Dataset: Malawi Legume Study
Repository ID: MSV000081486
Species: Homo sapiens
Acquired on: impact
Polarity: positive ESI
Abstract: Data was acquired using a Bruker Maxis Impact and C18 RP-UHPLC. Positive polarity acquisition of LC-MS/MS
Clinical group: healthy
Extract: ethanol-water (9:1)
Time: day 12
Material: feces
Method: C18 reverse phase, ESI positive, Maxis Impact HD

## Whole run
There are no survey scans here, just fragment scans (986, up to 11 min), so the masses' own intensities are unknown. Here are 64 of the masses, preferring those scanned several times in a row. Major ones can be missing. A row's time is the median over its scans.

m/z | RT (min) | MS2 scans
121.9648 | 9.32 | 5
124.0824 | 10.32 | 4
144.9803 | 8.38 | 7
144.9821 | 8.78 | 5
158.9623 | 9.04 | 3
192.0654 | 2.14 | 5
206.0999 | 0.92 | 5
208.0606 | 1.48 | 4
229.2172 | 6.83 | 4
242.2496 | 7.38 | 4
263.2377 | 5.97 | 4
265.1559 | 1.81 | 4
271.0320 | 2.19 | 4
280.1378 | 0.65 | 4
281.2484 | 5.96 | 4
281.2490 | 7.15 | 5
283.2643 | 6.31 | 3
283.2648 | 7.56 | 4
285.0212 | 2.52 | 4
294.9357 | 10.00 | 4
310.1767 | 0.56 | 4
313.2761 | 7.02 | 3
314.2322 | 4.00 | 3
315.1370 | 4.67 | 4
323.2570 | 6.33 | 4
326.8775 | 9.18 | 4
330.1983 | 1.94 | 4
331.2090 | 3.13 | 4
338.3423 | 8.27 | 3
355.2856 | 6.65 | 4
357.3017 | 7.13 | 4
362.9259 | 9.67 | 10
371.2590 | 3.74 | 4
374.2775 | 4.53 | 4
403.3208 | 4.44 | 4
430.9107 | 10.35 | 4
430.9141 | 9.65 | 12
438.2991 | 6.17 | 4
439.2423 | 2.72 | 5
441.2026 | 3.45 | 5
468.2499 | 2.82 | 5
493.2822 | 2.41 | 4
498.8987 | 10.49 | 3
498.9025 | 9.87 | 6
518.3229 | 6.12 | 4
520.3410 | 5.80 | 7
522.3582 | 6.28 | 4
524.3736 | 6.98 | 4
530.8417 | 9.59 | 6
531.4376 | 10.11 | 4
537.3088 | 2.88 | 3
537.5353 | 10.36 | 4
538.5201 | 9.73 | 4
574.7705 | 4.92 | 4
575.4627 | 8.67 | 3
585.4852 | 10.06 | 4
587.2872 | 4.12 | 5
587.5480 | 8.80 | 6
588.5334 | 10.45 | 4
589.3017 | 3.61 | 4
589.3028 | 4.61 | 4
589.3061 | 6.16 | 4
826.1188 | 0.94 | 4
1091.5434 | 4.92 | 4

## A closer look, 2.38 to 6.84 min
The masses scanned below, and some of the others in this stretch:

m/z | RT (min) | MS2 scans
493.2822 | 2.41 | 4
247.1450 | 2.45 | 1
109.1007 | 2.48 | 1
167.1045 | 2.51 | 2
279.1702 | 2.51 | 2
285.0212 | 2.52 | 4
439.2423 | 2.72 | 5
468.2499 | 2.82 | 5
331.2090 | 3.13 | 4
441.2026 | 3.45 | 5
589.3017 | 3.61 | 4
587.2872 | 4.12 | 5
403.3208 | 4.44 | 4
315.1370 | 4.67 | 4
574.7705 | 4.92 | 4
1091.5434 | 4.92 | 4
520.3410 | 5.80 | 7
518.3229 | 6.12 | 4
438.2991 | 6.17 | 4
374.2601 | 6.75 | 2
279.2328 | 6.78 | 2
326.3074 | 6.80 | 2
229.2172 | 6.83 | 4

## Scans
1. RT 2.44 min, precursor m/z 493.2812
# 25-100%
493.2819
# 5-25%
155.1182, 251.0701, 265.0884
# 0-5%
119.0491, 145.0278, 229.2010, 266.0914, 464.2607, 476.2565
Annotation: C28H37N4O4+; most likely C28H36N4O4 as [M+H]+. No structure assigned. Estimated probability 0.89.
Possible structures for C28H36N4O4 [M+H]+ (probability): O=C1C2c3cc(ccc3OC2c2ccc(O)cc2)C2CC(O)=NCCCN1CCCCNCCCN2 (27%) | O=C1CC2NCCCNCCCCN(CCCN1)C(=O)C=Cc1ccc(O)c(c1)Oc1ccc2cc1 (15%) | O=C1CC2NCCCNCCCCN(CCCN1)C(=O)C1c3c(cccc32)OC1c1ccc(O)cc1 (14%) | other (44%)
Peaks: m/z 119.0491 C8H7O+ | m/z 145.0278 C9H5O2+ | m/z 155.1182 C8H15N2O+ | m/z 229.2010 C11H25N4O+ | m/z 251.0701 C16H11O3+ | m/z 476.2565 C28H34N3O4+ (NH3 lost) | m/z 493.2819 C28H37N4O4+ precursor

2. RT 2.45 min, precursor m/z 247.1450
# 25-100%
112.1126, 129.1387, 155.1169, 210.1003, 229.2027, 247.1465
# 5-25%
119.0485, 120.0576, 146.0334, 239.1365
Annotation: Best ion formula, uncertain: C14H19N2O2+. This scan alone may not settle the call.

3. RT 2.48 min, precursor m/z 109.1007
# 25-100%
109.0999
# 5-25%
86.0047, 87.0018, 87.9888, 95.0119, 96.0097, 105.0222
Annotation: Best ion formula, uncertain: C8H13+. This scan alone may not settle the call.

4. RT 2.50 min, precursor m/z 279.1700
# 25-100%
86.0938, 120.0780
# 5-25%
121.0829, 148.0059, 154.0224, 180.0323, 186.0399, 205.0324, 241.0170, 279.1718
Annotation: C15H23N2O3+; most likely C15H22N2O3 as [M+H]+. No structure assigned. Estimated probability 0.81. Class: Carboxylic acids and derivatives.

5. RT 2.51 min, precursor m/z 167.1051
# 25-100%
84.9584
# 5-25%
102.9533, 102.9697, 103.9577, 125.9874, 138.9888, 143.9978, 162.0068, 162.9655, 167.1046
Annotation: Reads as inorganic or metal-containing ion. This scan alone may not settle the call. Estimated probability 0.73.

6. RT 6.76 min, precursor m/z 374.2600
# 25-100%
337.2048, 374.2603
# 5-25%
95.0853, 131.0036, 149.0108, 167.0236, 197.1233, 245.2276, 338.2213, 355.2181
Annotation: Unknown.

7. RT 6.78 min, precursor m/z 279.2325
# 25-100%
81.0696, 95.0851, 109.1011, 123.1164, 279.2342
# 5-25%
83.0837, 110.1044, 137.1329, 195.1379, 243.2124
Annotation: The ion is C18H31O2+. This scan alone may not settle the call. Estimated probability 0.97.
Peaks: m/z 81.0696 C6H9+ (C12H22O2 lost) | m/z 95.0851 C7H11+ (C11H20O2 lost) | m/z 109.1011 C8H13+ (C10H18O2 lost) | m/z 123.1164 C9H15+ (C9H16O2 lost) | m/z 137.1329 C10H17+ (C8H14O2 lost) | m/z 195.1379 C12H19O2+ (C6H12 lost) | m/z 243.2124 C18H27+ (2 H2O lost) | m/z 279.2342 C18H31O2+ precursor

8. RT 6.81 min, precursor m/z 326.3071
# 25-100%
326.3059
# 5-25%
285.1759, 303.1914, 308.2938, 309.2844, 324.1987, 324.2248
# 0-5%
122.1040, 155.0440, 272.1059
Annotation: Best ion formula, uncertain: C20H40NO2+.

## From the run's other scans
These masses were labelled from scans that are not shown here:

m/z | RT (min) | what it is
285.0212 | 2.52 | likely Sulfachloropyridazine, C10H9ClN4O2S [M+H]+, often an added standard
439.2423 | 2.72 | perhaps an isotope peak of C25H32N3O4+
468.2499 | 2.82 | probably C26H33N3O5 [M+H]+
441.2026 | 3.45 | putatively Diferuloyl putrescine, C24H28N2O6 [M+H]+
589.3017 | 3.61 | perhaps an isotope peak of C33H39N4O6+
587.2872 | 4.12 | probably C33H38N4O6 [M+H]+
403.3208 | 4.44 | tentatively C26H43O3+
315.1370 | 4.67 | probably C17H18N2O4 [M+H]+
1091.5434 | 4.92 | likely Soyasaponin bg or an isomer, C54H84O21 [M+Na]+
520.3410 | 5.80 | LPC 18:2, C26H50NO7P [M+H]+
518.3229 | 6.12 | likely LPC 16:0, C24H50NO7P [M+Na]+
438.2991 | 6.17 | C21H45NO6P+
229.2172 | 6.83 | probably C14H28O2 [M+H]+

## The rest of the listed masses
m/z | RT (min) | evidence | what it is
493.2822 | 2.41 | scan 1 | probably C28H36N4O4 [M+H]+
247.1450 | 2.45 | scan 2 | tentatively C14H19N2O2+
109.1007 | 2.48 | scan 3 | tentatively C8H13+
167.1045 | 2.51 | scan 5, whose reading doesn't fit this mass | unlabelled
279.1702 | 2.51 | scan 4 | probably C15H22N2O3 [M+H]+
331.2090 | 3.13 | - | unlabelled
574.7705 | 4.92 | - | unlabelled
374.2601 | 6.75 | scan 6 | unlabelled
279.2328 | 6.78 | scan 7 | probably C18H31O2+
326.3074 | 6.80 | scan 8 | tentatively C20H40NO2+